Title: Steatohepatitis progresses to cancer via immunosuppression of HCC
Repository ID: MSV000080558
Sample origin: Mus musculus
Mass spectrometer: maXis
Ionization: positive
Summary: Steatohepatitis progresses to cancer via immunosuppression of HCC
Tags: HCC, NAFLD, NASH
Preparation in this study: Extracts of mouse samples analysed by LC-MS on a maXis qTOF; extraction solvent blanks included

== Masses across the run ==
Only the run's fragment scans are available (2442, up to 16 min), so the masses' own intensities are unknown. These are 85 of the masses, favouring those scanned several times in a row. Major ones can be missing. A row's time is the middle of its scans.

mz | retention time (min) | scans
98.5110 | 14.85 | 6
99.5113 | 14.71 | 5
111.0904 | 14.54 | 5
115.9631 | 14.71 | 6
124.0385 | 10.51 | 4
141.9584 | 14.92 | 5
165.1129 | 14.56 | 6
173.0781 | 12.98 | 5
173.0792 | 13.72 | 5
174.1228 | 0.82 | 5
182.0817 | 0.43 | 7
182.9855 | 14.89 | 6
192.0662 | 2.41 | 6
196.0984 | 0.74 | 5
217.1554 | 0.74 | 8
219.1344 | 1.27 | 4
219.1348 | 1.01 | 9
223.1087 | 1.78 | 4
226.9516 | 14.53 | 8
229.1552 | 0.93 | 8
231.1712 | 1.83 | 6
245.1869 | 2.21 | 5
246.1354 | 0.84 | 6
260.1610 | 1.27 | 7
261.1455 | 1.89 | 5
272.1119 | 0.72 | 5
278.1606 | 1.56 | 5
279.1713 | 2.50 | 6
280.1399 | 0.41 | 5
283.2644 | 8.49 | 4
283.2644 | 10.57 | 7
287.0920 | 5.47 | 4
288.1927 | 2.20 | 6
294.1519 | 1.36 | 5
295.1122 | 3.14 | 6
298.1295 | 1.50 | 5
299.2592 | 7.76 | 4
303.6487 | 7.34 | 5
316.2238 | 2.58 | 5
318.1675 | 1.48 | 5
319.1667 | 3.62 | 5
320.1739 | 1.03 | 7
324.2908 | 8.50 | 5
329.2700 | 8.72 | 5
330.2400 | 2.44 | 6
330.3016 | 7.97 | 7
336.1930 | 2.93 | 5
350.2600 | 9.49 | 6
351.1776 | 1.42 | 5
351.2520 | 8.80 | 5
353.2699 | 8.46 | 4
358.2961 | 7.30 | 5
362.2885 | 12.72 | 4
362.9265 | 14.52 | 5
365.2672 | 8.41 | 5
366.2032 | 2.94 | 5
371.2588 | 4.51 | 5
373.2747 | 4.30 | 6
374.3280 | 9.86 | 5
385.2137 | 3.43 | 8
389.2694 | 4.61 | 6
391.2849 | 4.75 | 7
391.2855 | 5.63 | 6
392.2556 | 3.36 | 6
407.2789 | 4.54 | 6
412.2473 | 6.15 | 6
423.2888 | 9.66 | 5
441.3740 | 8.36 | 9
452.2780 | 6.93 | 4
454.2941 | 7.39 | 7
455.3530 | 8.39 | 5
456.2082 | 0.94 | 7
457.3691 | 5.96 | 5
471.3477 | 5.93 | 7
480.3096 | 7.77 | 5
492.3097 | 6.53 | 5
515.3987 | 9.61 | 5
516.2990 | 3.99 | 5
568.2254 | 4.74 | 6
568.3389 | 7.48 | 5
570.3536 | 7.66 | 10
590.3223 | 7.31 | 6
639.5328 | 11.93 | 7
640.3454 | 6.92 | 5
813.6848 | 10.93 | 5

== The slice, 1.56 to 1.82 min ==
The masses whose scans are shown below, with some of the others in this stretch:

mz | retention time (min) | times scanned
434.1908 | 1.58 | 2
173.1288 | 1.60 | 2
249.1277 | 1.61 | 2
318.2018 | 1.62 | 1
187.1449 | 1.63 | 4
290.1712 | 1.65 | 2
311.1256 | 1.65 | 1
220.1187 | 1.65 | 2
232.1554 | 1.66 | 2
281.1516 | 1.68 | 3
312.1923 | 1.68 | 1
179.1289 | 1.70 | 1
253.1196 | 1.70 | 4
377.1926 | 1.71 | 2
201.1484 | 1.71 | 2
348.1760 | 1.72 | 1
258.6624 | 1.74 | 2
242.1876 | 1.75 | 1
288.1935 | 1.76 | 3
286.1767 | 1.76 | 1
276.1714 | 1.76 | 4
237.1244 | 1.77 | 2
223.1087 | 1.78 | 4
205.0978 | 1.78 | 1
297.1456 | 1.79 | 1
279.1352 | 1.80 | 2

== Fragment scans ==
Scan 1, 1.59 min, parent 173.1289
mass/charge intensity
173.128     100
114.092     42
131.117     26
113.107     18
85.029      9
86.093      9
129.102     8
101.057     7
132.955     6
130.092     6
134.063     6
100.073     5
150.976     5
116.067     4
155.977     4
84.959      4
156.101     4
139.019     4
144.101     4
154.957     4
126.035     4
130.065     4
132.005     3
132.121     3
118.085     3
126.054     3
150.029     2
Ion C8H17N2O2+, likely [M+H]+ of C8H16N2O2; structure open.
Assigned peaks: m/z 173.128 precursor; m/z 156.101 C8H14NO2+ (NH3 lost); m/z 144.101 C7H14NO2+ (CH3N lost); m/z 131.117 C6H15N2O+ (C2H2O lost); m/z 129.102 C6H13N2O+ (C2H4O lost); m/z 118.085 C5H12NO2+ (C3H5N lost); m/z 114.092 C6H12NO+ (C2H5NO lost); m/z 113.107 C6H13N2+ (C2H4O2 lost); m/z 85.029 C4H5O2+ (C4H12N2 lost)

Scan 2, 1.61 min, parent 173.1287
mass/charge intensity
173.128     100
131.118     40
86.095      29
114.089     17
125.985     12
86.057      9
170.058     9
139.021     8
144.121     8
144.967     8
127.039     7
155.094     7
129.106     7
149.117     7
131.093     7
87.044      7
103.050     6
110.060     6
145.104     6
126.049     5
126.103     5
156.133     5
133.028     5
Ion C8H17N2O2+, likely [M+H]+ of C8H16N2O2; structure open.

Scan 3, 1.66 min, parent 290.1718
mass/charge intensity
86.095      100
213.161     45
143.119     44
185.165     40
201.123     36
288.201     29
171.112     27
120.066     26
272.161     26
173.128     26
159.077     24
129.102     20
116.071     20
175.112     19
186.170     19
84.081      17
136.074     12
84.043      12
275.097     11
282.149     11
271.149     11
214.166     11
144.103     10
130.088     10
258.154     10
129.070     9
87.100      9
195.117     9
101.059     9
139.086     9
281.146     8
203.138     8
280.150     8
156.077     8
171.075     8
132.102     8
The ion is C12H24N3O5+. A better scan would help confirm this.

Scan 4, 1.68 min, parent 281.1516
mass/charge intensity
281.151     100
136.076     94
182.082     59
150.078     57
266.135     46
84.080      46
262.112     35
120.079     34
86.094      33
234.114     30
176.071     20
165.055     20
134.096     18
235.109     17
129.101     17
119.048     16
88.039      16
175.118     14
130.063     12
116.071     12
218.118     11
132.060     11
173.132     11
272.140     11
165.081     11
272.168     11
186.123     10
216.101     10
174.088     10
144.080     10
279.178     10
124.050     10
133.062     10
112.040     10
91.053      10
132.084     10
Precursor loses C2H6O to 235.109. Low-mass fragments fit 173.132 C13H17+, 144.080 C10H10N+, 136.076 C8H10NO+, 134.096 C9H12N+, 116.071 C5H10NO2+, 112.040 C5H6NO2+, 91.053 C7H7+, 88.039 C3H6NO2+, 84.080 C5H10N+. Possible markers: 136.076 (tyrosine immonium), 84.080 (lysine or pipecolate immonium).

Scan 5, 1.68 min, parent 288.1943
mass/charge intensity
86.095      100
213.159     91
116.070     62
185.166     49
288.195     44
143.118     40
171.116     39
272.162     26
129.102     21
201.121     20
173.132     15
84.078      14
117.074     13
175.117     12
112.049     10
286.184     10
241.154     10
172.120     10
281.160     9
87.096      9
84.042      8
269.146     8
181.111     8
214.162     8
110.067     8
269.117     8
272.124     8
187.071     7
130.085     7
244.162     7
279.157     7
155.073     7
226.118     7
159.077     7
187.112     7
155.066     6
Tentative composition C13H26N3O4+. A better scan would help confirm this.
Assigned peaks: m/z 241.154 C12H21N2O3+ (CH5NO lost); m/z 226.118 C10H16N3O3+; m/z 213.159 C11H21N2O2+ (C2H5NO2 lost); m/z 187.071 C7H11N2O4+ (C6H15N lost); m/z 185.166 C10H21N2O+ (C3H5NO3 lost); m/z 159.077 C6H11N2O3+ (C7H15NO lost); m/z 143.118 C7H15N2O+ (C6H11NO3 lost); m/z 129.102 C6H13N2O+ (C7H13NO3 lost); m/z 116.070 C5H10NO2+ (C8H16N2O2 lost)

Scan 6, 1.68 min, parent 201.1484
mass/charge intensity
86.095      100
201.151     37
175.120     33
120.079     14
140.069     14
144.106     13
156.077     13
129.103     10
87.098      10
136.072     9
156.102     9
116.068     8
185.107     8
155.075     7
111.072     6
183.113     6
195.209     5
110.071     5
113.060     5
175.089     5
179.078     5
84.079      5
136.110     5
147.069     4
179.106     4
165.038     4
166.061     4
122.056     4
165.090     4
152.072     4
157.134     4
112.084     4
Low-mass fragments fit 156.102 C8H14NO2+, 129.103 C6H13N2O+, 113.060 C6H9O2+.

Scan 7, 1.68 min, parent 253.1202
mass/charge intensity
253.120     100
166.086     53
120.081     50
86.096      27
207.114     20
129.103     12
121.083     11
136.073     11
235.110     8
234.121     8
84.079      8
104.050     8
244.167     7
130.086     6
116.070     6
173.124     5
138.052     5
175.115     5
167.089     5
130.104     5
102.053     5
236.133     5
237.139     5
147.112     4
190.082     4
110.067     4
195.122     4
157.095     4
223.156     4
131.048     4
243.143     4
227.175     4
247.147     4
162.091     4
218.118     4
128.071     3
Precursor loses CH2O2 to 207.114. Formula candidates: C12H17N2O4+ 0.52. Top candidate: [M+H]+ of C12H16N2O4. Assuming C12H17N2O4+: fragment formulas: 166.086 C9H12NO2+, 162.091 C10H12NO+, 131.048 C9H7O+, 130.086 C6H12NO2+, 128.071 C6H10NO2+, 120.081 C8H10N+, 116.070 C5H10NO2+, 104.050 C7H6N+, 86.096 C5H12N+. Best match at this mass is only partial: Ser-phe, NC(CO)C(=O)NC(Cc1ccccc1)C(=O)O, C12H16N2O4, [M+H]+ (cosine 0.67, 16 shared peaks).

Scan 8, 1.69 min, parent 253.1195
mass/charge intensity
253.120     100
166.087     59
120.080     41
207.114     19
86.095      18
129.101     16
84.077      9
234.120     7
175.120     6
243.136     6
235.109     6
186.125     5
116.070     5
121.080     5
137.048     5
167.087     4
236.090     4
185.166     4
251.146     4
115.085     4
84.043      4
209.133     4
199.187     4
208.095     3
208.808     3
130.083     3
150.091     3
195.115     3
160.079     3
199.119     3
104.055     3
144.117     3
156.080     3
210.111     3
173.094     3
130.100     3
Precursor loses H2O to 235.109, CH2O2 to 207.114. Low-mass fragments fit 166.087 C9H12NO2+, 120.080 C8H10N+, 116.070 C5H10NO2+. Possible markers: 120.080 (phenylalanine immonium).

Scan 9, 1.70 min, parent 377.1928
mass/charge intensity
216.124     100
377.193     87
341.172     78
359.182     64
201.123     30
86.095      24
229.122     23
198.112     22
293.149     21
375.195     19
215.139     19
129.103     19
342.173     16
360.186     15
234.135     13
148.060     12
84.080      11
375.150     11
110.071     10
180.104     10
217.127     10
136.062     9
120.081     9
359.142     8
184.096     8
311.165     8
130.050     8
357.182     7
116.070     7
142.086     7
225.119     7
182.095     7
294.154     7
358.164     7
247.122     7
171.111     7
Ion C16H29N2O8+, likely [M+H]+ of C16H28N2O8; structure open. Class: Carboxylic acids and derivatives. A better scan would help confirm this.
Assigned peaks: m/z 377.193 precursor; m/z 359.182 C16H27N2O7+ (H2O lost); m/z 341.172 C16H25N2O6+ (2 H2O lost); m/z 293.149 C15H21N2O4+; m/z 234.135 C13H18N2O2+•; m/z 229.122 C15H17O2+; m/z 216.124 C10H18NO4+ (C6H11NO4 lost); m/z 215.139 C10H19N2O3+ (C6H10O5 lost); m/z 201.123 C9H17N2O3+ (C7H12O5 lost); m/z 198.112 C10H16NO3+ (C6H13NO5 lost); m/z 184.096 C9H14NO3+ (C7H15NO5 lost); m/z 148.060 C5H10NO4+; m/z 142.086 C7H12NO2+; m/z 130.050 C5H8NO3+; m/z 129.103 C6H13N2O+; m/z 120.081 C8H10N+; m/z 116.070 C5H10NO2+

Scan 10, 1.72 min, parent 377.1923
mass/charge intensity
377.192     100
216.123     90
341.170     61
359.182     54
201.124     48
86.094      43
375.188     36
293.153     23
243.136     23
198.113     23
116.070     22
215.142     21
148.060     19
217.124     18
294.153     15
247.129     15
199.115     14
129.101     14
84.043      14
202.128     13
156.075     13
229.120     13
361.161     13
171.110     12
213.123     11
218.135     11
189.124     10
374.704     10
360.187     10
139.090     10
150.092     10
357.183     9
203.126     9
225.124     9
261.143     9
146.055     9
Tentative composition C16H29N2O8+. A better scan would help confirm this.

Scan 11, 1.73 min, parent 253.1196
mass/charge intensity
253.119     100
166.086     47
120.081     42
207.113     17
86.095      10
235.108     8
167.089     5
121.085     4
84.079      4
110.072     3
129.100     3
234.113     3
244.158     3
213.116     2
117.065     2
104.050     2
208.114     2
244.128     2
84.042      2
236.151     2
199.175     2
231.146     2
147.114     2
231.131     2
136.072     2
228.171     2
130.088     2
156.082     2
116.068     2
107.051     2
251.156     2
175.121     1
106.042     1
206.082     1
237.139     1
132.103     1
[M+H]+ of C12H16N2O4; a weak lead is Ser-phe, NC(CO)C(=O)NC(Cc1ccccc1)C(=O)O or something close to it. A better scan would help confirm this.
Assigned peaks: m/z 253.119 precursor; m/z 235.108 C12H15N2O3+ (H2O lost); m/z 207.113 C11H15N2O2+ (CH2O2 lost); m/z 166.086 C9H12NO2+ (C3H5NO2 lost); m/z 120.081 C8H10N+ (C4H7NO4 lost); m/z 117.065 C4H9N2O2+ (C8H8O2 lost); m/z 104.050 C7H6N+ (C5H11NO4 lost)
Candidates for C12H16N2O4 [M+H]+, with the chance of each: Ser-phe, NC(CO)C(=O)NC(Cc1ccccc1)C(=O)O 0.19; not listed 0.81

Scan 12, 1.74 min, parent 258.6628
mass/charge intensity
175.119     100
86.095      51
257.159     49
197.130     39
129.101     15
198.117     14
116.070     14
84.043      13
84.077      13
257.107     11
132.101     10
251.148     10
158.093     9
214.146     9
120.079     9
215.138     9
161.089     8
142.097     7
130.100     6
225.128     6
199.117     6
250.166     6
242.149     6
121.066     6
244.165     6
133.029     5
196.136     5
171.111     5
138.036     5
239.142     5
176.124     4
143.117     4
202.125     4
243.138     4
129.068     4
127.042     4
Unassigned.

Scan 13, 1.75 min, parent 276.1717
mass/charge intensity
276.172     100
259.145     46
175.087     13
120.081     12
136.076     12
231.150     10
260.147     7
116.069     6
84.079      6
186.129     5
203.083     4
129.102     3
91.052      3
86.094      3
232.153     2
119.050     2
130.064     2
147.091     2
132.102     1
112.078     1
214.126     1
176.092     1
The ion is C15H22N3O2+. A better scan would help confirm this.

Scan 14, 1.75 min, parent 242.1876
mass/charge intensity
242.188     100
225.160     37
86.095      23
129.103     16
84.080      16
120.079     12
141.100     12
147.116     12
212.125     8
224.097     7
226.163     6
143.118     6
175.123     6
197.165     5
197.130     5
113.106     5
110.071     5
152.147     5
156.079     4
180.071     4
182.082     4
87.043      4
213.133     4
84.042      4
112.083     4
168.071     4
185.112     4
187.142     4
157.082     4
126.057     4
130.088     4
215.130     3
Precursor loses NH3 to 225.160, CH3NO to 197.165, C2H7N to 197.130. Low-mass fragments fit 147.116 C11H15+, 143.118 C7H15N2O+, 110.071 C5H8N3+.

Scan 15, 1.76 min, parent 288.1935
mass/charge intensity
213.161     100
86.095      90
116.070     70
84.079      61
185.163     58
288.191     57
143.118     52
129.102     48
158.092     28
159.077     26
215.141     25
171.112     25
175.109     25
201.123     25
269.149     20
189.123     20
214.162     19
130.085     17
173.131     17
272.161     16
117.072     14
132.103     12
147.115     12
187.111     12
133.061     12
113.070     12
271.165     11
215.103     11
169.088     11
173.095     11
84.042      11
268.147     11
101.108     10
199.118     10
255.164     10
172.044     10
Tentative composition C13H26N3O4+. A better scan would help confirm this.

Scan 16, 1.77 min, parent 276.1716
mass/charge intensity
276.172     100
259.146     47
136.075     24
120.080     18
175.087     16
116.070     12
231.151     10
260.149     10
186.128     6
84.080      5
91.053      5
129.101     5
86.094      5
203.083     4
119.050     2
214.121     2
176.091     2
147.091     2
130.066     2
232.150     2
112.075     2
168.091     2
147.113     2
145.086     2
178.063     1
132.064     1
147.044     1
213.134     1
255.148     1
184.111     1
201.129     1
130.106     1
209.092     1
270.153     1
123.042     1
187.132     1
Low-mass fragments fit 120.080 C8H10N+, 116.070 C5H10NO2+, 91.053 C7H7+. Possible markers: 120.080 (phenylalanine immonium).

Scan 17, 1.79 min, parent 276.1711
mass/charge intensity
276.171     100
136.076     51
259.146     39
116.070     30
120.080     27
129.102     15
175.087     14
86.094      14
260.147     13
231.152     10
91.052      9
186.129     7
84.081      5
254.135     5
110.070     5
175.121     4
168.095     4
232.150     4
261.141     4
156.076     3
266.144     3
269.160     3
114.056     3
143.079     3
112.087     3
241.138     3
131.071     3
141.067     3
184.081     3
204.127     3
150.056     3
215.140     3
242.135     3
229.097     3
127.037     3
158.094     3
Ion C15H22N3O2+, likely [M+H]+ of C15H21N3O2; structure open. A better scan would help confirm this.
Assigned peaks: m/z 276.171 precursor; m/z 175.087 C10H11N2O+ (C5H11NO lost); m/z 156.076 C6H10N3O2+ (C9H12 lost); m/z 136.076 C8H10NO+ (C7H12N2O lost); m/z 129.102 C6H13N2O+ (C9H9NO lost); m/z 120.080 C8H10N+ (C7H12N2O2 lost); m/z 116.070 C5H10NO2+ (C10H12N2 lost); m/z 112.087 C5H10N3+ (C10H12O2 lost); m/z 84.081 C5H10N+ (C10H12N2O2 lost)

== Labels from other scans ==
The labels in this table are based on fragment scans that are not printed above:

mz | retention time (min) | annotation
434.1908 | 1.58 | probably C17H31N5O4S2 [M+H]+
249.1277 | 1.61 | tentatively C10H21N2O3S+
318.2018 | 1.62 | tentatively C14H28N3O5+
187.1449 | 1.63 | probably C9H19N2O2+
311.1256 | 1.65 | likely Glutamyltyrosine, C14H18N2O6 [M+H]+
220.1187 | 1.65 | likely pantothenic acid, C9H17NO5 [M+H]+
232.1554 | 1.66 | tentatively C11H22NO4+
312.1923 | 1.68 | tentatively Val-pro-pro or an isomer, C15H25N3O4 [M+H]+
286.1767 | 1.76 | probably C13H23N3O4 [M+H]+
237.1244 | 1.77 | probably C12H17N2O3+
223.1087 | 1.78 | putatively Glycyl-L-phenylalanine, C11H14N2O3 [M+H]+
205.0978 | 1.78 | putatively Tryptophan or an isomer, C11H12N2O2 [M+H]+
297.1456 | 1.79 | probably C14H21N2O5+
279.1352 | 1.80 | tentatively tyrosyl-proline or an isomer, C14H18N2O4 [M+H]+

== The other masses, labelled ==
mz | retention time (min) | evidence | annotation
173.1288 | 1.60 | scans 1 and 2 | probably C8H16N2O2 [M+H]+
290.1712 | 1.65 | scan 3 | probably C12H24N3O5+
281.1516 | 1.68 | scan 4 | unknown
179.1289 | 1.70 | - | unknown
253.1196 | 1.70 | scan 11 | tentatively Ser-phe or an isomer, C12H16N2O4 [M+H]+
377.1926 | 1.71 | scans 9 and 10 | probably C16H28N2O8 [M+H]+
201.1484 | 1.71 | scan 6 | unknown
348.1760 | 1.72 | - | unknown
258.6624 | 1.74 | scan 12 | unknown
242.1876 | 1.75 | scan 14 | unknown
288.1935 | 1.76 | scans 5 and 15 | tentatively C13H26N3O4+
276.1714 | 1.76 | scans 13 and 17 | probably C15H21N3O2 [M+H]+